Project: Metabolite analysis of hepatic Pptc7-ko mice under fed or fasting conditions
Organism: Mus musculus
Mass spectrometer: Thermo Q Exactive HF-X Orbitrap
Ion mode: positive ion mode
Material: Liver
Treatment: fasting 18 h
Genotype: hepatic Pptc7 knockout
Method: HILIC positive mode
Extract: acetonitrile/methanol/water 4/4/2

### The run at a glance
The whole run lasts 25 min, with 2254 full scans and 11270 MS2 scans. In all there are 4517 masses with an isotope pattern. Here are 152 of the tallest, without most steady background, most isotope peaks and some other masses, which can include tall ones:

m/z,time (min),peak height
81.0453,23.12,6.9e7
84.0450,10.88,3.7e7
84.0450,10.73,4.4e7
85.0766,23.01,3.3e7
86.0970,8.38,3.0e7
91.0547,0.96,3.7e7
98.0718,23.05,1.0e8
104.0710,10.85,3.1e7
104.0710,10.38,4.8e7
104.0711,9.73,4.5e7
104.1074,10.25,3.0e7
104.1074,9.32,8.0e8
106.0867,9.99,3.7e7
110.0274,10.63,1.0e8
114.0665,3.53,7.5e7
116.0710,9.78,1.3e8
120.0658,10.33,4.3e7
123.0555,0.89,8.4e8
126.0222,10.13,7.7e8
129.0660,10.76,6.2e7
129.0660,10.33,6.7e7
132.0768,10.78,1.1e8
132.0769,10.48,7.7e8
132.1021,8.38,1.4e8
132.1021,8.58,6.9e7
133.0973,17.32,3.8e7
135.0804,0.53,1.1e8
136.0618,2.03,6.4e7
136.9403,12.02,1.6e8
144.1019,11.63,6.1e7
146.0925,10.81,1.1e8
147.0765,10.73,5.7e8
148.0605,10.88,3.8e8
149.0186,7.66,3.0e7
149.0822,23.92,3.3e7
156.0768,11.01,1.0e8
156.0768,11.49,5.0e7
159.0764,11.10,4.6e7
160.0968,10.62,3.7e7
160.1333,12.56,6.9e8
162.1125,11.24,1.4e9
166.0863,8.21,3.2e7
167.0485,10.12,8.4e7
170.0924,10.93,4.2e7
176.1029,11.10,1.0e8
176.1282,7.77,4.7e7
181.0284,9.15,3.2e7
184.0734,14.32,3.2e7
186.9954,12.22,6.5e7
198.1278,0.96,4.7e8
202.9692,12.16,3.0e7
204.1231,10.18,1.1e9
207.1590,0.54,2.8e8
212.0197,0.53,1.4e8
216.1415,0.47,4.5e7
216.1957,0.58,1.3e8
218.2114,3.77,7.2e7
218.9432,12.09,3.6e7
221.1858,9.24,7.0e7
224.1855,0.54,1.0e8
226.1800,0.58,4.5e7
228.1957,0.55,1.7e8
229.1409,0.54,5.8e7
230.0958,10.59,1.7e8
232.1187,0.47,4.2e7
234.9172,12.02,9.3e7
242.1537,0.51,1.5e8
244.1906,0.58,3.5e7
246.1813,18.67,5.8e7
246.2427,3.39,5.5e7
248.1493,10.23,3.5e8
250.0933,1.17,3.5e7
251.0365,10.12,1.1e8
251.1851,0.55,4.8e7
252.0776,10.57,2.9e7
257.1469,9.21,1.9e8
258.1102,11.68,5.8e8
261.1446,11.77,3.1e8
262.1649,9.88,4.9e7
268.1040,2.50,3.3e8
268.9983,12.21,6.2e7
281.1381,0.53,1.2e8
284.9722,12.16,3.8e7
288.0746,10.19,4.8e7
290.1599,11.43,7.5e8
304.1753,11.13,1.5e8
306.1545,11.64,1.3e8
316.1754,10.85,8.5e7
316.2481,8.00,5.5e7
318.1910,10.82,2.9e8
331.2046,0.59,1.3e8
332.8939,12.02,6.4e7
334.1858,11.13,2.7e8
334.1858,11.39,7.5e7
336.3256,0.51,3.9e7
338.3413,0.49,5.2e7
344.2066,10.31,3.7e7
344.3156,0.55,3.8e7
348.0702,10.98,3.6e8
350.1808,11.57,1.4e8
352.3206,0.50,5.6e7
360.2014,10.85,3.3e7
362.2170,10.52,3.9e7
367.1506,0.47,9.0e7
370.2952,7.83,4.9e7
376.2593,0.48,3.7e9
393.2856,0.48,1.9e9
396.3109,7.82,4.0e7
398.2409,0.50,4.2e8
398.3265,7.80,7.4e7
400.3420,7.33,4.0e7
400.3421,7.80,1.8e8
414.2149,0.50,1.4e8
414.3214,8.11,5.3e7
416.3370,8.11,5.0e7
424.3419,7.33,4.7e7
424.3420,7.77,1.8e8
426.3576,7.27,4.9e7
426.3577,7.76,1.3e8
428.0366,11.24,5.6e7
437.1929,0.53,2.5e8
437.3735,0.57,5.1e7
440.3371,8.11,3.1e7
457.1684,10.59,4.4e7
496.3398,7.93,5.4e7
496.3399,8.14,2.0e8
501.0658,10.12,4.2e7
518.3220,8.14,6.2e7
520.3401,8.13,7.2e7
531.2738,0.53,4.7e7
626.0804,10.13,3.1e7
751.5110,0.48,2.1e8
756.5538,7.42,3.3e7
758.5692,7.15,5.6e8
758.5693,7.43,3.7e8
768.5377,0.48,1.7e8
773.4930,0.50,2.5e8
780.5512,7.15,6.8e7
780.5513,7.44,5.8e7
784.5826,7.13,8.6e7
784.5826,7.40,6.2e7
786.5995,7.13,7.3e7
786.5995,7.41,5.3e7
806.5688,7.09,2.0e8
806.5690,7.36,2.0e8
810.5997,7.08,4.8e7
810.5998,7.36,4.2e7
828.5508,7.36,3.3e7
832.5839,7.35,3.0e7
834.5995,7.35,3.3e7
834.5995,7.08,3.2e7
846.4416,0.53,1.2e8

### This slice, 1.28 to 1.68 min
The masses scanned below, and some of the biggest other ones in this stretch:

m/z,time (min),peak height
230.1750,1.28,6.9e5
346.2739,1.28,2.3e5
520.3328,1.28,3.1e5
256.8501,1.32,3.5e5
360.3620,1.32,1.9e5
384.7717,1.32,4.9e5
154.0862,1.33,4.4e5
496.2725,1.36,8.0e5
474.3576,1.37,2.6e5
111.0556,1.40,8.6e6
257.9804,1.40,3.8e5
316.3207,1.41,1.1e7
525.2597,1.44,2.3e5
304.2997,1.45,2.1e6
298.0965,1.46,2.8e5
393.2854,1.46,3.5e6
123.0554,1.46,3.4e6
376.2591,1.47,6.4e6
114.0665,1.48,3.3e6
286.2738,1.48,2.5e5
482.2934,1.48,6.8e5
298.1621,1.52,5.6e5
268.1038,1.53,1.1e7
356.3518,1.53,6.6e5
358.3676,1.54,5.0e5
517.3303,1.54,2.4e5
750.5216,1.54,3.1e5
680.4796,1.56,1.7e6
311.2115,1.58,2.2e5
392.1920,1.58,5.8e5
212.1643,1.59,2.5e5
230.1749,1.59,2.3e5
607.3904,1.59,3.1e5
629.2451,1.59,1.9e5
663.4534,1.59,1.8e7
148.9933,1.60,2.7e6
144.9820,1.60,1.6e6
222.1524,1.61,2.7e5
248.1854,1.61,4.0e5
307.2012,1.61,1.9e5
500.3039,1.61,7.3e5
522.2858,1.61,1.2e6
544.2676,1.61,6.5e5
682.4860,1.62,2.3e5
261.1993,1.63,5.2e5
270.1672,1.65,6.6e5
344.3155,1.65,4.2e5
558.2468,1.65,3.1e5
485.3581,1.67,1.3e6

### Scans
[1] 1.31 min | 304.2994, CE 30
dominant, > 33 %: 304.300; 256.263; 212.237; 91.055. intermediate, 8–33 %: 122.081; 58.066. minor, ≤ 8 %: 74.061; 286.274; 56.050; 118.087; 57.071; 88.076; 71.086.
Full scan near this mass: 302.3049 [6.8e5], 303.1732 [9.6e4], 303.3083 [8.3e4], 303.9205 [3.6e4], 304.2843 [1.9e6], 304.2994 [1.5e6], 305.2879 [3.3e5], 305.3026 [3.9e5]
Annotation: Best ion formula, uncertain: C21H38N+. The spectrum may be mixed.
Assigned peaks: 56.050: C3H6N+; 57.071: C4H9+; 58.066: C3H8N+; 71.086: C5H11+; 91.055: C7H7+; 212.237: C14H30N+ (loss of C7H8); 304.300: C21H38N+ (precursor)

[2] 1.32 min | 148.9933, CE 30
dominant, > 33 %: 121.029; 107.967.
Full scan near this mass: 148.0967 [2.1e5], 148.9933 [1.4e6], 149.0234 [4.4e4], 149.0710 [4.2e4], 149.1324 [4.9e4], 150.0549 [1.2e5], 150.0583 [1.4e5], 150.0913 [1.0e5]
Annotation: Best ion formula, uncertain: C4H6ClN2S+. A better scan would help confirm this.

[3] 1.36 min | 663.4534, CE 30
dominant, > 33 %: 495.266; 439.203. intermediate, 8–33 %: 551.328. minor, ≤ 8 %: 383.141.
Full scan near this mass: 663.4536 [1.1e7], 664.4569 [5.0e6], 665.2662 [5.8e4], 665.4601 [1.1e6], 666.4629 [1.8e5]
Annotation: Tentatively Tris(2,4-di-tert-butylphenyl)phosphate, CC(C)(C)c1ccc(OP(=O)(Oc2ccc(C(C)(C)C)cc2C(C)(C)C)Oc2ccc(C(C)(C)C)cc2C(C)(C)C)c(C(C)(C)C)c1 (C42H63O4P, [M+H]+).

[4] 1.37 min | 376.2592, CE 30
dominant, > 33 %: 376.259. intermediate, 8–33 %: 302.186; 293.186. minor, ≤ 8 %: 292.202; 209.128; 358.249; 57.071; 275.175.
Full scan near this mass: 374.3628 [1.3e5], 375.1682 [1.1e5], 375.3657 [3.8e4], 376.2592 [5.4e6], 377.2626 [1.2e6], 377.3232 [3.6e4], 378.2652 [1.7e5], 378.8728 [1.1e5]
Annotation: Ion formula C21H34N3O3+; adduct and structure open.

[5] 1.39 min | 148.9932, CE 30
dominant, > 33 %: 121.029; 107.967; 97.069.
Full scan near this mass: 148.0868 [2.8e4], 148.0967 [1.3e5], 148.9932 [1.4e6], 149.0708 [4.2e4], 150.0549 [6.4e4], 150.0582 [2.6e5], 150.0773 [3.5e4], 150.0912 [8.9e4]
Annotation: Best ion formula, uncertain: C4H6ClN2S+. A better scan would help confirm this.

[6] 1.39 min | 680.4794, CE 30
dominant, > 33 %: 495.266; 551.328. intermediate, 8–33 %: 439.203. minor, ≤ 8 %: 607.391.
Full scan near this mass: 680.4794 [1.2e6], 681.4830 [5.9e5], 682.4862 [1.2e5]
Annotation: Best ion formula, uncertain: C42H67NO4P+.

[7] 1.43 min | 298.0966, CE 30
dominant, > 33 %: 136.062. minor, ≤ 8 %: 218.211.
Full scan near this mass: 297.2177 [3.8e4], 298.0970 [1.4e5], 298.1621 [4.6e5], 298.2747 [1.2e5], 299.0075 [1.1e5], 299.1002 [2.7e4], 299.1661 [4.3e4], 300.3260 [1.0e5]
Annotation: Tentatively 5'-methylthioadenosine, CSCC1OC(n2cnc3c(N)ncnc32)C(O)C1O (C11H15N5O3S, [M+H]+). The spectrum may be mixed.
Assigned peaks: 136.062: C5H6N5+
Candidates for C11H15N5O3S [M+H]+, with the chance of each: 5'-methylthioadenosine, CSCC1OC(n2cnc3c(N)ncnc32)C(O)C1O: 58%; not listed: 42%

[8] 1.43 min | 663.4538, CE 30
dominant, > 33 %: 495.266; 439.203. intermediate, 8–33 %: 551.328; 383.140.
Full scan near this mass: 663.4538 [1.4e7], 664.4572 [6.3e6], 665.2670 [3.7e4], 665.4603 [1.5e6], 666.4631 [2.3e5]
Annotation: Tentatively Tris(2,4-di-tert-butylphenyl)phosphate, CC(C)(C)c1ccc(OP(=O)(Oc2ccc(C(C)(C)C)cc2C(C)(C)C)Oc2ccc(C(C)(C)C)cc2C(C)(C)C)c(C(C)(C)C)c1 (C42H63O4P, [M+H]+).

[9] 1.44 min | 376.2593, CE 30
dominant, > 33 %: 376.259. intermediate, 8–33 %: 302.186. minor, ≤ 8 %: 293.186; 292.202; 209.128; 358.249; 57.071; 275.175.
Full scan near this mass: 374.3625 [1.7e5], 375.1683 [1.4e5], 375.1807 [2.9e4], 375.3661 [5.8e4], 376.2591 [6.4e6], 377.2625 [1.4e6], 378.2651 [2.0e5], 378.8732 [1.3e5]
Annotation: Ion formula C21H34N3O3+; adduct and structure open.

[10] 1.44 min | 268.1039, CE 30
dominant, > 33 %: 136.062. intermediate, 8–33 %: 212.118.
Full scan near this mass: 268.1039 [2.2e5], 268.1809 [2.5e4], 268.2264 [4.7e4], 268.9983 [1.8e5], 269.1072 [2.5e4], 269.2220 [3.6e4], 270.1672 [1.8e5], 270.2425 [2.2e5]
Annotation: [M+H]+ of C10H13N5O4, probably Adenosine, Nc1ncnc2c1ncn2C1OC(CO)C(O)C1O.
Assigned peaks: 136.062: C5H6N5+ protonated adenine
Candidates for C10H13N5O4 [M+H]+, with the chance of each: Adenosine, Nc1ncnc2c1ncn2C1OC(CO)C(O)C1O: 78%; not listed: 22%

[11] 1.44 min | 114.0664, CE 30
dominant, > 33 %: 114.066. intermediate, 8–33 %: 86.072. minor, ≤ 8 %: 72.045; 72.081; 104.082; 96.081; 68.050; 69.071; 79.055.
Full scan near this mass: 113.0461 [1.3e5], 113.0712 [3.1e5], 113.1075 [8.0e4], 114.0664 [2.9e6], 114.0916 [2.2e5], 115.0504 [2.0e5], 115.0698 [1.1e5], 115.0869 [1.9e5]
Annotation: [M+H]+ of C4H7N3O; a weak lead is Creatinine, CN1CC(=O)NC1=N or something close to it.
Assigned peaks: 72.045: C3H6NO+ (loss of CH2N2); 86.072: C3H8N3+ (loss of CO); 114.066: C4H8N3O+ (precursor)
Candidates, with the chance of each: Creatinine, CN1CC(=O)NC1=N as [M+H]+: 27%; Creatine, CN(CC(=O)O)C(=N)N as [M+H-H2O]+: 7%; not listed: 66%

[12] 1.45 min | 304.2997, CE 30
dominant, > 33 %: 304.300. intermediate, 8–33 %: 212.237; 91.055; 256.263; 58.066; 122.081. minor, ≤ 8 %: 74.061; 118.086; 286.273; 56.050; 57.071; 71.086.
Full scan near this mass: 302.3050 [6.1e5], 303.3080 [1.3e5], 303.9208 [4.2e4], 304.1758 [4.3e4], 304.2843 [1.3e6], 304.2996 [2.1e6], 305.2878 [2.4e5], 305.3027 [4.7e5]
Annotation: [M]+ of C21H38N; probably Benzododecinium, CCCCCCCCCCCC[N+](C)(C)Cc1ccccc1 or a near isomer.
Assigned peaks: 56.050: C3H6N+; 57.071: C4H9+; 58.066: C3H8N+; 71.086: C5H11+; 91.055: C7H7+; 212.237: C14H30N+ (loss of C7H8); 304.300: C21H38N+ (precursor)
Candidates for C21H38N [M]+, with the chance of each: Benzododecinium, CCCCCCCCCCCC[N+](C)(C)Cc1ccccc1: 44%; not listed: 56%

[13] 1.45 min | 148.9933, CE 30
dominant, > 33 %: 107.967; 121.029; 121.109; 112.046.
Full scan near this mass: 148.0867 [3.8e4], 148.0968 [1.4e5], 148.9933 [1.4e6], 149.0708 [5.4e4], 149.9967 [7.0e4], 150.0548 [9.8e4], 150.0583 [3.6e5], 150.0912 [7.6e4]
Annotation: Best ion formula, uncertain: C4H6ClN2S+. A better scan would help confirm this.

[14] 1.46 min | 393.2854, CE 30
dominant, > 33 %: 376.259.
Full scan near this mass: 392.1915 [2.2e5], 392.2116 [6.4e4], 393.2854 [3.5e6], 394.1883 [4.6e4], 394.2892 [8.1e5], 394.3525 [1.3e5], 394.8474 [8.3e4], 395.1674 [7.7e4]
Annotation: Best ion formula, uncertain: C21H37N4O3+.

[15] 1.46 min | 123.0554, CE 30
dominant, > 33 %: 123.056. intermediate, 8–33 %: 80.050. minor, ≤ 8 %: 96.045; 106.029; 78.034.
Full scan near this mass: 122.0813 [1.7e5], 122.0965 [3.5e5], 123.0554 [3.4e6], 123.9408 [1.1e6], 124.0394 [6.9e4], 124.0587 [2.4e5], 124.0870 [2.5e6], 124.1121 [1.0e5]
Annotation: [M+H]+ of C6H6N2O; probably Nicotinamide, NC(=O)c1cccnc1 or a near isomer. Class: Pyridines and derivatives.
Assigned peaks: 78.034: C5H4N+ (loss of CH3NO); 80.050: C5H6N+ (loss of HNCO); 96.045: C5H6NO+ (loss of HCN); 106.029: C6H4NO+ (loss of NH3); 123.056: C6H7N2O+ (precursor)
Candidates for C6H6N2O [M+H]+, with the chance of each: Nicotinamide, NC(=O)c1cccnc1: 45%; not listed: 55%

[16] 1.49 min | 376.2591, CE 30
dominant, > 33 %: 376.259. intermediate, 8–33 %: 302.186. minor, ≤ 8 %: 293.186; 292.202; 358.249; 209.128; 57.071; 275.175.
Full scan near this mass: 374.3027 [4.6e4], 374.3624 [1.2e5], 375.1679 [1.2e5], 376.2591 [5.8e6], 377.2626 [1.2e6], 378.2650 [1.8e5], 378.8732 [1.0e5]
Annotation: Ion formula C21H34N3O3+; adduct and structure open.

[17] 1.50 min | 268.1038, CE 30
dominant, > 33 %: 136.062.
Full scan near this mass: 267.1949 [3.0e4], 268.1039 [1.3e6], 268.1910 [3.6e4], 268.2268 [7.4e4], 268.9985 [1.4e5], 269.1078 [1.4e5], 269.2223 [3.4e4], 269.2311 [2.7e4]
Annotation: Ion formula C10H14N5O4+; adduct and structure open. A better scan would help confirm this.
Assigned peaks: 136.062: C5H6N5+
Candidates for C10H13N5O4 [M+H]+, with the chance of each: 2-(hydroxymethyl)-5-(2-imino-1H-purin-9-yl)oxolane-3,4-diol, N=c1nc2c(c[nH]1)ncn2C1OC(CO)C(O)C1O: 10%; Adenosine, Nc1ncnc2c1ncn2C1OC(CO)C(O)C1O: 7%; Nc1nncc2c1ncn2C1OC(CO)C(O)C1O: 3%; not listed: 80%

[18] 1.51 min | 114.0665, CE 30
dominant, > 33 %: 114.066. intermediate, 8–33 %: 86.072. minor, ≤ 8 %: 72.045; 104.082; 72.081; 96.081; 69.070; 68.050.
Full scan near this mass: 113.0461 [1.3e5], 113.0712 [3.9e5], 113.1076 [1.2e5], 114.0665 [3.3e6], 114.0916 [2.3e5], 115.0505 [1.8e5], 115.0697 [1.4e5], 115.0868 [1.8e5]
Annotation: [M+H]+ of C4H7N3O; a weak lead is Creatinine, CN1CC(=O)NC1=N or something close to it. Class: Carboxylic acids and derivatives.
Assigned peaks: 72.045: C3H6NO+ (loss of CH2N2); 86.072: C3H8N3+ (loss of CO); 114.066: C4H8N3O+ (precursor)
Candidates, with the chance of each: Creatinine, CN1CC(=O)NC1=N as [M+H]+: 27%; Creatine, CN(CC(=O)O)C(=N)N as [M+H-H2O]+: 7%; not listed: 66%

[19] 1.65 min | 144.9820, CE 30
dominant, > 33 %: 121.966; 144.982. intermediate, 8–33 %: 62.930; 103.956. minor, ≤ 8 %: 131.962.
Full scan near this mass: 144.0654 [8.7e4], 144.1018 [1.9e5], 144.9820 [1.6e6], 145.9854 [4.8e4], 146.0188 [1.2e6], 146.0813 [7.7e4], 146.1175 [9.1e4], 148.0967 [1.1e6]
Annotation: Likely inorganic or metal-containing ion.

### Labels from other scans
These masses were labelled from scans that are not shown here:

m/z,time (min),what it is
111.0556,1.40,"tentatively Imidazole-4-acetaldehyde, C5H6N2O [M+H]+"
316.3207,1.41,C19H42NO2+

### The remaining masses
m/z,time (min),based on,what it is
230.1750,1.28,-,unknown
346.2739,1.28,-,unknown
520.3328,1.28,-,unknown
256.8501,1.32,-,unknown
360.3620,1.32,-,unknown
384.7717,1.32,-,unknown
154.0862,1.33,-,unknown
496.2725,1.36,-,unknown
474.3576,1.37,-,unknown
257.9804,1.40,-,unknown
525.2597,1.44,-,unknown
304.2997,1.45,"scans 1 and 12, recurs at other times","likely Benzododecinium or an isomer, C21H38N [M]+, usually a lab contaminant (perhaps background, or a peak's tail)"
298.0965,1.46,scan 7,"tentatively 5'-methylthioadenosine, C11H15N5O3S [M+H]+ (the spectrum may be mixed)"
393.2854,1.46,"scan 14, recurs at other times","tentatively C21H37N4O3+ (perhaps background, or a peak's tail)"
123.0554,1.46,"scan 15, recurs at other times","likely Nicotinamide or an isomer, C6H6N2O [M+H]+ (perhaps background, or a peak's tail)"
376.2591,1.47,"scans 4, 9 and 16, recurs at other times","probably C21H34N3O3+ (perhaps background, or a peak's tail)"
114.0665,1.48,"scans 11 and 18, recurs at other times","tentatively Creatinine or an isomer, C4H7N3O [M+H]+ (perhaps background, or a peak's tail)"
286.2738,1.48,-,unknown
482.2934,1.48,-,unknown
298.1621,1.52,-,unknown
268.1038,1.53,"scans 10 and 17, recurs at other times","likely Adenosine, C10H13N5O4 [M+H]+ (perhaps background, or a peak's tail)"
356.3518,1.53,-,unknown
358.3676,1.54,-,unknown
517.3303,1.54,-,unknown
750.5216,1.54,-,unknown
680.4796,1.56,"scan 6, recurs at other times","tentatively C42H67NO4P+ (perhaps background, or a peak's tail)"
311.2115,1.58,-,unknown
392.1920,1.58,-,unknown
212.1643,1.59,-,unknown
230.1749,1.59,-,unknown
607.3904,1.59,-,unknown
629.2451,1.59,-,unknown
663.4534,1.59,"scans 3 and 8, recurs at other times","tentatively Tris(2,4-di-tert-butylphenyl)phosphate, C42H63O4P [M+H]+, usually a lab contaminant (perhaps background, or a peak's tail)"
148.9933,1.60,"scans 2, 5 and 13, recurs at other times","tentatively C4H6ClN2S+ (perhaps background, or a peak's tail)"
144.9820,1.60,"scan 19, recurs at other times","probably an inorganic or metal-containing ion (perhaps background, or a peak's tail)"
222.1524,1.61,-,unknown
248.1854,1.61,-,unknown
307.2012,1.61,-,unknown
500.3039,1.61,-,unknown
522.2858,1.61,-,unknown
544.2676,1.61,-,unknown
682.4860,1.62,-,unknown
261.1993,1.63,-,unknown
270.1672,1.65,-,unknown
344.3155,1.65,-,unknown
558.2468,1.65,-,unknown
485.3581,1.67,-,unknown